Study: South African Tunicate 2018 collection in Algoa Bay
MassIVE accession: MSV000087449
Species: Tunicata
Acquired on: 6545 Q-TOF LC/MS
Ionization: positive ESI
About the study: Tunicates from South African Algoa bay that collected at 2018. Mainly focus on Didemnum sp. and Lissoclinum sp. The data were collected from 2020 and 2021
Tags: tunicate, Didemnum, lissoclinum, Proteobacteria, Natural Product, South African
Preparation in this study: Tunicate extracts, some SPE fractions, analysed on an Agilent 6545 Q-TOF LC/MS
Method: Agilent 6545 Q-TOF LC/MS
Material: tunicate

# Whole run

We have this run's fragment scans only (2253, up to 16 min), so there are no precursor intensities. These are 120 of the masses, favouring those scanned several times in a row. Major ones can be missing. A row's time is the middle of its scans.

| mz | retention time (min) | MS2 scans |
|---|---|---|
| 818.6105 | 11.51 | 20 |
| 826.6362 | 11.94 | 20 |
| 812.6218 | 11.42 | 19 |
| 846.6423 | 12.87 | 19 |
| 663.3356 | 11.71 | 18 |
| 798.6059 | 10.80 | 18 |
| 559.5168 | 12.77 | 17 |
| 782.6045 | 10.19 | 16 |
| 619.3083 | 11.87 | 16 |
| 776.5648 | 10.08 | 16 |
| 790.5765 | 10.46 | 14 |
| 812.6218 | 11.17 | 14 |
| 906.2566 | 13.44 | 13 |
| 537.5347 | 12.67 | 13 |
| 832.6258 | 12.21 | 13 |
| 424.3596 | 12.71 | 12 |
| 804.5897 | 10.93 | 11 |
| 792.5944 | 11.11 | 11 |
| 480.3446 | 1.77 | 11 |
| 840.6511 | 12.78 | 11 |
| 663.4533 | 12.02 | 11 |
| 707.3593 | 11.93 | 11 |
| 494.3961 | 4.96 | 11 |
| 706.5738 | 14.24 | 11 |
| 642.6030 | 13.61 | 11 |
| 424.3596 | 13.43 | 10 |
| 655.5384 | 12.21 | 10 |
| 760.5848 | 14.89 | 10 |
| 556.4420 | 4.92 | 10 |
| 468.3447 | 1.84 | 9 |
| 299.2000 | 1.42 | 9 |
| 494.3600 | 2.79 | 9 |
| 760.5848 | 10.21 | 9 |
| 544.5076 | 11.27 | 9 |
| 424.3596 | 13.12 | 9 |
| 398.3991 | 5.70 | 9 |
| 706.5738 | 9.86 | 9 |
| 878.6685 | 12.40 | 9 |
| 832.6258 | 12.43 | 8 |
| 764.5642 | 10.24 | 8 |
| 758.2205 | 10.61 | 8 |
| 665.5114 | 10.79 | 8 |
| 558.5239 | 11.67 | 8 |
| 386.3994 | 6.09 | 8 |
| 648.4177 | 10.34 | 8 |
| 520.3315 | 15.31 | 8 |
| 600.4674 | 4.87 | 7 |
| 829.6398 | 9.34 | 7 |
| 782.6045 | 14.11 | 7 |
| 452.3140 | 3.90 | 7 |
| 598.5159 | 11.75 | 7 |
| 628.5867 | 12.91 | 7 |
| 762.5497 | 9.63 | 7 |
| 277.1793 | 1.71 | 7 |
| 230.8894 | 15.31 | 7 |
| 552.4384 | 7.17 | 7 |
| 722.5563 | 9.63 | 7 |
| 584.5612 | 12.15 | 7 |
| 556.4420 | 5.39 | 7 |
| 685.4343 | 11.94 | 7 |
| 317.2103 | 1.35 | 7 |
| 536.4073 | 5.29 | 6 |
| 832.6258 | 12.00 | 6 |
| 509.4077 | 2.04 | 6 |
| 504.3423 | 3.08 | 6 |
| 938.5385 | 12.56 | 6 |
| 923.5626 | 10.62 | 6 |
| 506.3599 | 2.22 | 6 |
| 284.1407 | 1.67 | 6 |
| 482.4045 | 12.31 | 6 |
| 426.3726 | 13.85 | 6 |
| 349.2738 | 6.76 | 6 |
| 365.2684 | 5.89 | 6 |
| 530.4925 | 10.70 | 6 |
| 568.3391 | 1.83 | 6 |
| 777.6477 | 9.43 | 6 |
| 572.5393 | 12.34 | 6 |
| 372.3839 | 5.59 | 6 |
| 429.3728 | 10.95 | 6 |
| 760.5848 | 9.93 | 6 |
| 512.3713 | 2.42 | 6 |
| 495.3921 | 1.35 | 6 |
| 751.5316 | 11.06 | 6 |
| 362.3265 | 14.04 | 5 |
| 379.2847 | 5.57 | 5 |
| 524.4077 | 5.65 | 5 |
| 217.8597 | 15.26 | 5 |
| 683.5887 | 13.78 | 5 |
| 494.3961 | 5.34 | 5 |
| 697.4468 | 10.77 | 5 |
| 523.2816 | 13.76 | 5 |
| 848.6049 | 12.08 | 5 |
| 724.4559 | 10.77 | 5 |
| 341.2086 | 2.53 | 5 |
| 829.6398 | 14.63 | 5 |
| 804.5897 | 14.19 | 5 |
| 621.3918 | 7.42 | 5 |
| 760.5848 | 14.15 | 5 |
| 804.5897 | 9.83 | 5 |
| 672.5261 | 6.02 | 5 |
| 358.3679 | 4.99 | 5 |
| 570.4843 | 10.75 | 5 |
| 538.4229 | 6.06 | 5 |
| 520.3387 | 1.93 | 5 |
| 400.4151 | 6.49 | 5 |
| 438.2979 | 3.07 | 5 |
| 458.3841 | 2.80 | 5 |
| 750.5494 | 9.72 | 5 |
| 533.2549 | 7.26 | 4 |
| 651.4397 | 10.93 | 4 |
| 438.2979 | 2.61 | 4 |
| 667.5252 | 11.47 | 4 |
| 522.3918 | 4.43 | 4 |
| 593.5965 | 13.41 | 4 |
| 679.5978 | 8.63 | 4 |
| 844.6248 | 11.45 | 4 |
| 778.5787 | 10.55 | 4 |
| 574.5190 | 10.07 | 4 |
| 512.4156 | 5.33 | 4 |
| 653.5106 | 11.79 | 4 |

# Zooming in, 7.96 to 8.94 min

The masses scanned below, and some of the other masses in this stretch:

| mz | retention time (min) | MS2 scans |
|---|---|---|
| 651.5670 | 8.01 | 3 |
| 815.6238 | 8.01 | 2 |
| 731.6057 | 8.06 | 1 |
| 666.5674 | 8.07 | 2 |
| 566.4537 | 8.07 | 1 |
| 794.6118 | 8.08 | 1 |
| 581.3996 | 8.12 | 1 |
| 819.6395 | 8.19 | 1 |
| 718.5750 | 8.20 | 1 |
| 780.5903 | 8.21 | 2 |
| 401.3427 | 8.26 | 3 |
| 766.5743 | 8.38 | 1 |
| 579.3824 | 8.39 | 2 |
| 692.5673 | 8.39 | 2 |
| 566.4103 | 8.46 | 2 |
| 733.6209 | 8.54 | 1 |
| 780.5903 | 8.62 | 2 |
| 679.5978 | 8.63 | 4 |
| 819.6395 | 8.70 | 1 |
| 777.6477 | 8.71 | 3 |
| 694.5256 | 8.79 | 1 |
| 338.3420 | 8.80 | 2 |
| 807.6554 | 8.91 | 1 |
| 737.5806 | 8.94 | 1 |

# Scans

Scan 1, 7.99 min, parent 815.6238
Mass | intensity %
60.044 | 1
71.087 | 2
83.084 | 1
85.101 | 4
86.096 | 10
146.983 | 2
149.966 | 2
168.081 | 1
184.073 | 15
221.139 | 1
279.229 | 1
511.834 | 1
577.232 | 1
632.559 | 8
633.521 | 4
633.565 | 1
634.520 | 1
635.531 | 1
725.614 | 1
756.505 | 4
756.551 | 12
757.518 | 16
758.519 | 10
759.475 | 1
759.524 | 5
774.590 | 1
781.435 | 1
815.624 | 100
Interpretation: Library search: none. No formula scored well. Losses from the precursor: C3H9N to 756.551. Small ions: 86.096 C5H12N+, 85.101 C6H13+.

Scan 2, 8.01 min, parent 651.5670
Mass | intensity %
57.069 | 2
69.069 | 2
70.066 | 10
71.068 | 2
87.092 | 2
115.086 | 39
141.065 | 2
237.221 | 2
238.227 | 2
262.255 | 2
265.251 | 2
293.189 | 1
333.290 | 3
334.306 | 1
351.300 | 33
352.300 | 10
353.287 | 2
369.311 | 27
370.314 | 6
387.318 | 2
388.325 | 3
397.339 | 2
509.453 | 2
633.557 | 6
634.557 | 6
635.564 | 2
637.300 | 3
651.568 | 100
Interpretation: Likely formula C39H74N2O5 ([M+H]+, ion C39H75N2O5+). Estimated probability 0.80.
Ranked candidates for C39H74N2O5 [M+H]+:
  0.17 CCCCCCCCC=CCCCCCCCC(=O)OC(CCCCCCCC)CCCCCCC(=O)NC(CCCN)C(=O)O
  0.15 CCCCCCCCC=CCCCCCCCC(=O)OC(CCCCCCCCCCCCC)CC(=O)NC(CCCN)C(=O)O (in silico)
  0.68 not listed
Assigned peaks:
  651.568 precursor
  633.557 C39H73N2O4+ (H2O lost)
  509.453 C32H61O4+
  397.339 C23H45N2O3+
  369.311 C21H41N2O3+
  352.300 C25H38N+
  351.300 C21H39N2O2+
  333.290 C21H37N2O+
  265.251 C18H33O+
  237.221 C16H29O+
  141.065 C6H9N2O2+
  115.086 C5H11N2O+
  87.092 C4H11N2+
  70.066 C4H8N+
  57.069 C4H9+

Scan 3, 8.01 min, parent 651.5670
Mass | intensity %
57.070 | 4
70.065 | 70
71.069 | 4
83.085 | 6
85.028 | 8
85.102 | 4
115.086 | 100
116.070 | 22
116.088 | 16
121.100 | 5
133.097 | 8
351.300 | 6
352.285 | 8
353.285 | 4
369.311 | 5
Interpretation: Likely formula C39H74N2O5 ([M+H]+, ion C39H75N2O5+). Estimated probability 0.95. Class: Carboxylic acids and derivatives.
Ranked candidates for C39H74N2O5 [M+H]+:
  0.12 CCCCCCCCC=CCCCCCCCC(=O)OC(CCCCCCCCCCCCC)CC(=O)NC(CCCN)C(=O)O (in silico)
  0.08 CCCCCCCCC=CCCCCCCCC(=O)OC(CCCCCCCC)CCCCCCC(=O)NC(CCCN)C(=O)O
  0.05 CCCCCCC=CCCCCCCCC(=O)OC(CCCCCCCCC)CCCCCCCC(=O)NC(CCCN)C(=O)O
  0.75 not listed
Assigned peaks:
  369.311 C21H41N2O3+
  352.285 C21H38NO3+
  351.300 C21H39N2O2+
  133.097 C5H13N2O2+
  121.100 C9H13+
  116.070 C5H10NO2+
  115.086 C5H11N2O+
  85.028 C4H5O2+
  83.085 C6H11+
  70.065 C4H8N+

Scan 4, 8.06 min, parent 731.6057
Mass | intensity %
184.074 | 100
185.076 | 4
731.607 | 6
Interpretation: [M+H]+ of SM 36:1;O2, C41H83N2O6P (rule-based lipid annotation). Sum composition; the individual chains are not resolved.
Assigned peaks:
  731.607 precursor
  184.074 C5H15NO4P+

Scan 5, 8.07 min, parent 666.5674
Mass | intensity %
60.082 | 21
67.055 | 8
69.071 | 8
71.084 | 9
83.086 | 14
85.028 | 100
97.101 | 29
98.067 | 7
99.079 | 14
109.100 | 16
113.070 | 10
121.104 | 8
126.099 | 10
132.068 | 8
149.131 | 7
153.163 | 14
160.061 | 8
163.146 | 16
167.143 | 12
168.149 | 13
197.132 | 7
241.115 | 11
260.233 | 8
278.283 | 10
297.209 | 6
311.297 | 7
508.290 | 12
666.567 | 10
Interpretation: Ion formula probably C40H76NO6+. Estimated probability 0.69.
Assigned peaks:
  666.567 precursor
  278.283 C19H36N+
  197.132 C15H17+
  167.143 C11H19O+
  160.061 C6H10NO4+
  153.163 C11H21+
  109.100 C8H13+
  99.079 C6H11O+
  97.101 C7H13+
  85.028 C4H5O2+
  83.086 C6H11+
  69.071 C5H9+

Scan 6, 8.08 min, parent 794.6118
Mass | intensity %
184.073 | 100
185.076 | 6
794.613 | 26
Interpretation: Probably PC O-38:5, C46H84NO7P, as [M+H]+. Estimated probability 0.86.
Assigned peaks:
  184.073 C5H15NO4P+

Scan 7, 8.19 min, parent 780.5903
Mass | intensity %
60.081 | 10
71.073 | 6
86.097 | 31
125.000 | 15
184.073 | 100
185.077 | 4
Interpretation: The ion is C45H83NO7P+. Estimated probability 0.99.
Assigned peaks:
  184.073 C5H15NO4P+
  125.000 C2H6O4P+
  86.097 C5H12N+
  60.081 C3H10N+

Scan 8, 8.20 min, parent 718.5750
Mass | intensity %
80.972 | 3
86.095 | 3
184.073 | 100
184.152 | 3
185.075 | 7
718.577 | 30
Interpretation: Level 3: PC O-32:1 | C40H80NO7P | [M+H]+.
Assigned peaks:
  718.577 precursor
  184.073 C5H15NO4P+

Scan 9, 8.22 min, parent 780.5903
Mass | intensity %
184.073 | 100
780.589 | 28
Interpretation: The ion is C45H83NO7P+. Estimated probability 0.99.
Assigned peaks:
  780.589 precursor
  184.073 C5H15NO4P+

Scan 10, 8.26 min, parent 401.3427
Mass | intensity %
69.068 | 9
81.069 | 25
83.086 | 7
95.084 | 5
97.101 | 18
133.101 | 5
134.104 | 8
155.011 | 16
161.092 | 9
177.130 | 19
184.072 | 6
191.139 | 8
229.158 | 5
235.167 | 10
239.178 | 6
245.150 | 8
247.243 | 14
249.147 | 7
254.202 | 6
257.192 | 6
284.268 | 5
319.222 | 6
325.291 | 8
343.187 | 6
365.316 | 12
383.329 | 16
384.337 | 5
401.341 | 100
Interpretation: Ion formula probably C27H45O2+.

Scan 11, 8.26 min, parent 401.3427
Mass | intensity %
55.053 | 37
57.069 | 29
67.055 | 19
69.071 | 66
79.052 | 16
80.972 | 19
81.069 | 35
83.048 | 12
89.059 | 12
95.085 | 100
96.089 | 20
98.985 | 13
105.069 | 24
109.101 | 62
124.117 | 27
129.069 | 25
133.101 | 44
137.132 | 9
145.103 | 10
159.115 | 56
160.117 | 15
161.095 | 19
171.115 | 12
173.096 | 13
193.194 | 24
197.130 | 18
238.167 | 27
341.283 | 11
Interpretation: The ion is C27H45O2+. Estimated probability 0.98. Class: Steroids and steroid derivatives.
Ranked candidates for C27H44O2 [M+H]+:
  0.24 alfacalcidol, C=C1C(=CC=C2CCCC3(C)C2CCC3C(C)CCCC(C)C)CC(O)CC1O
  0.13 25-epoxycholesterol, CC(CCC1OC1(C)C)C1CCC2C3CC=C4CC(O)CCC4(C)C3CCC12C
  0.13 7-Oxocholesterol, CC(C)CCCC(C)C1CCC2C3C(=O)C=C4CC(O)CCC4(C)C3CCC12C
  0.05 CC(C)CCCC(C)C1CCC2=C3C(=O)CC4CC(O)CCC4(C)C3CCC21C
  0.45 not listed
Assigned peaks:
  341.283 C24H37O+ (C3H8O lost)
  193.194 C14H25+
  173.096 C12H13O+
  161.095 C11H13O+
  137.132 C10H17+
  133.101 C10H13+
  129.069 C10H9+
  109.101 C8H13+
  105.069 C8H9+
  95.085 C7H11+
  83.048 C5H7O+
  81.069 C6H9+
  67.055 C5H7+
  57.069 C4H9+

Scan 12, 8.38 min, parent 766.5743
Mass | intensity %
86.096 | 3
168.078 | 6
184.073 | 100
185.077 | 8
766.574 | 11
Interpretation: Lipid: PC O-36:5 (C44H80NO7P, [M+H]+).
Assigned peaks:
  766.574 precursor
  184.073 C5H15NO4P+
  168.078 C5H15NO3P+

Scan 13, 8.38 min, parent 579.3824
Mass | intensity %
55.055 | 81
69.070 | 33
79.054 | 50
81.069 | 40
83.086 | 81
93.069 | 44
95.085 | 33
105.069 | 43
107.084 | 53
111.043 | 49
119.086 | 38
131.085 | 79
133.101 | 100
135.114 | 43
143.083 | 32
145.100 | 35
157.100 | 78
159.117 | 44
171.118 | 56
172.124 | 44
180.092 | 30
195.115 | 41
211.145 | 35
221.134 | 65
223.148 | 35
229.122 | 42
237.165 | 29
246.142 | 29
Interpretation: Ion formula probably C40H51O3+. Another ion of the same compound would help confirm this. Estimated probability 0.54.
Assigned peaks:
  229.122 C15H17O2+
  223.148 C17H19+
  180.092 C14H12+•
  172.124 C13H16+•
  159.117 C12H15+
  157.100 C12H13+
  145.100 C11H13+
  133.101 C10H13+
  131.085 C10H11+
  119.086 C9H11+
  111.043 C6H7O2+
  105.069 C8H9+
  95.085 C7H11+
  93.069 C7H9+
  83.086 C6H11+
  81.069 C6H9+
  79.054 C6H7+
  69.070 C5H9+
  55.055 C4H7+

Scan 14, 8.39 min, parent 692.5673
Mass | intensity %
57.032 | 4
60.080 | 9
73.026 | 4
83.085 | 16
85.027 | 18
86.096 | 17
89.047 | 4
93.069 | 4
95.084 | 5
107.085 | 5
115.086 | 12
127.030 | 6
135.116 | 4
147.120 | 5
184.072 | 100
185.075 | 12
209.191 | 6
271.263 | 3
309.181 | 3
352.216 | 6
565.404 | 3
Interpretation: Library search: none. No formula scored well. Small ions: 115.086 C5H11N2O+, 107.085 C8H11+, 86.096 C5H12N+, 83.085 C6H11+, 60.080 C3H10N+.

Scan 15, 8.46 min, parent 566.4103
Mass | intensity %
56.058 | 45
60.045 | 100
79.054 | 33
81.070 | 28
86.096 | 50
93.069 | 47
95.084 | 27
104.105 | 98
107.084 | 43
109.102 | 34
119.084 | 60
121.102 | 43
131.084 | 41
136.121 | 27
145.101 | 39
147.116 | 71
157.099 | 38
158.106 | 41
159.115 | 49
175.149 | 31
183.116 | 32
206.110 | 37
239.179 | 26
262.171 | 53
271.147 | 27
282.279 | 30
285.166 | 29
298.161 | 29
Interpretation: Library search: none. No formula scored well. Small ions: 147.116 C11H15+, 145.101 C11H13+, 131.084 C10H11+, 121.102 C9H13+, 109.102 C8H13+, 93.069 C7H9+, 86.096 C5H12N+, 81.070 C6H9+, 79.054 C6H7+, 60.045 C2H6NO+.

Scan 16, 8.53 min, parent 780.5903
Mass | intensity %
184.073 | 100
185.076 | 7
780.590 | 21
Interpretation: The ion is C45H83NO7P+. Estimated probability 0.99.
Assigned peaks:
  780.590 precursor
  184.073 C5H15NO4P+

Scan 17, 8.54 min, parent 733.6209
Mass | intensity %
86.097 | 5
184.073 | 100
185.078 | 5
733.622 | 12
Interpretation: Lipid: SM 36:0;O2 (C41H85N2O6P, [M+H]+).
Assigned peaks:
  733.622 precursor
  184.073 C5H15NO4P+

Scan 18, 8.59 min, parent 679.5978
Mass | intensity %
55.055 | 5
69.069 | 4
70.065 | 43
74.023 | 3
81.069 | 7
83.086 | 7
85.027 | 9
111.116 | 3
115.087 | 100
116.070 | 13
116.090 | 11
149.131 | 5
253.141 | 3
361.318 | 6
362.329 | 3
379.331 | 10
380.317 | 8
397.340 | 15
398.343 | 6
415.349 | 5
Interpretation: Likely formula C41H78N2O5 ([M+H]+, ion C41H79N2O5+). Estimated probability 0.94. Class: Carboxylic acids and derivatives.
Ranked candidates for C41H78N2O5 [M+H]+:
  0.13 CCCCCCCCC=CCCCCCCCC(=O)OC(CCCCCCCCCCCCCCC)CC(=O)NC(CCCN)C(=O)O (in silico)
  0.06 CCCCCCCCC=CCCCCCCCC(=O)OC(CCCCCCCCC)CCCCCCCC(=O)NC(CCCN)C(=O)O
  0.03 CCCCCCCCC=CCCCCCCCC(=O)OC(CCCCCC)CCCCCCCCCCC(=O)NC(CCCN)C(=O)O (in silico)
  0.78 not listed
Assigned peaks:
  397.340 C23H45N2O3+
  379.331 C23H43N2O2+
  149.131 C11H17+
  116.070 C5H10NO2+
  115.087 C5H11N2O+
  85.027 C4H5O2+
  83.086 C6H11+
  81.069 C6H9+
  70.065 C4H8N+
  69.069 C5H9+
  55.055 C4H7+

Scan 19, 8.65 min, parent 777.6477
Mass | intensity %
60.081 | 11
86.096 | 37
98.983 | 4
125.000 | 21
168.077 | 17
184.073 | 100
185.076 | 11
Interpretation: Tentatively the lipid PC O-35:1 (C43H86NO7P, [M+NH4]+). Estimated probability 0.68.
Assigned peaks:
  184.073 C5H15NO4P+
  168.077 C5H15NO3P+
  125.000 C2H6O4P+
  98.983 H4O4P+
  86.096 C5H12N+
  60.081 C3H10N+

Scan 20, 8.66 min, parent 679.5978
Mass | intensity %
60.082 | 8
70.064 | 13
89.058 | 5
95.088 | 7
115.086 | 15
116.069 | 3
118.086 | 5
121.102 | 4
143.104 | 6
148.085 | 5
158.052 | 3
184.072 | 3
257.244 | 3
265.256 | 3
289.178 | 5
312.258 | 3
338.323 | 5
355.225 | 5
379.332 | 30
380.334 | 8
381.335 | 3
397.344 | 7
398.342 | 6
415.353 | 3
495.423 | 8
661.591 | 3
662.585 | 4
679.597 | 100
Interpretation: Ion formula probably C41H79N2O5+.

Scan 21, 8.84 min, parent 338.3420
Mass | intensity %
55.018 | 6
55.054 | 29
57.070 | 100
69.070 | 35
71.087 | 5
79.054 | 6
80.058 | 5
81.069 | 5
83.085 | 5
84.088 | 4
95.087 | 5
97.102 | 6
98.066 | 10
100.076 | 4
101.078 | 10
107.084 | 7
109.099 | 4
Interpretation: The ion is C22H44NO+. Estimated probability 1.00.
Assigned peaks:
  83.085 C6H11+
  81.069 C6H9+
  79.054 C6H7+
  69.070 C5H9+
  57.070 C4H9+
  55.054 C4H7+
  55.018 C3H3O+

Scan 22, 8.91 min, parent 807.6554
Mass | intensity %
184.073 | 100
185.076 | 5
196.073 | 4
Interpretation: The ion is C44H92N2O8P+. Estimated probability 1.00.
Assigned peaks:
  184.073 C5H15NO4P+

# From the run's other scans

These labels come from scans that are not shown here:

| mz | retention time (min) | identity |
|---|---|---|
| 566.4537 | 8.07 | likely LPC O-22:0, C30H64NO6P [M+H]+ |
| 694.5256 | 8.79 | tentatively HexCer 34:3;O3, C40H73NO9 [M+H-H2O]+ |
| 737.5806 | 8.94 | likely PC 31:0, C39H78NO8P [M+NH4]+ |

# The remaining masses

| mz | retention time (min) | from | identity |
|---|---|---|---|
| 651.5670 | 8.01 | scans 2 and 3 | probably C39H74N2O5 [M+H]+ |
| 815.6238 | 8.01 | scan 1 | unassigned |
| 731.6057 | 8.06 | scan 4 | SM 36:1;O2, C41H83N2O6P [M+H]+ |
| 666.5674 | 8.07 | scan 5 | tentatively C40H76NO6+ |
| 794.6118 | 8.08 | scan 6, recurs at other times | likely PC O-38:5, C46H84NO7P [M+H]+ (perhaps background, or a peak's tail) |
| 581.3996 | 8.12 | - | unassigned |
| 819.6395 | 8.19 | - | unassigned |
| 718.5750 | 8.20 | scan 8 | PC O-32:1, C40H80NO7P [M+H]+ |
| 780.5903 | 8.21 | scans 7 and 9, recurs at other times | C45H83NO7P+ (perhaps background, or a peak's tail) |
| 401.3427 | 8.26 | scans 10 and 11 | tentatively C27H45O2+ |
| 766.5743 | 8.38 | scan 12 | PC O-36:5, C44H80NO7P [M+H]+ |
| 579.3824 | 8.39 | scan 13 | tentatively C40H51O3+ |
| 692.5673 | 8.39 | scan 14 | unassigned |
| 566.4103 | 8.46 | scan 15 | unassigned |
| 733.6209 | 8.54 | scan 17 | SM 36:0;O2, C41H85N2O6P [M+H]+ |
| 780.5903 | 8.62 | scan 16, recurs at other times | C45H83NO7P+ (perhaps background, or a peak's tail) |
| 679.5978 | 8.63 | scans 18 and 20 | probably C41H78N2O5 [M+H]+ |
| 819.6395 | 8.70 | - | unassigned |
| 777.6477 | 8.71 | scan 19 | tentatively PC O-35:1, C43H86NO7P [M+NH4]+ |
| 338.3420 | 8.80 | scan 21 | C22H44NO+ |
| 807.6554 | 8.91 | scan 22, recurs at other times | C44H92N2O8P+ (perhaps background, or a peak's tail) |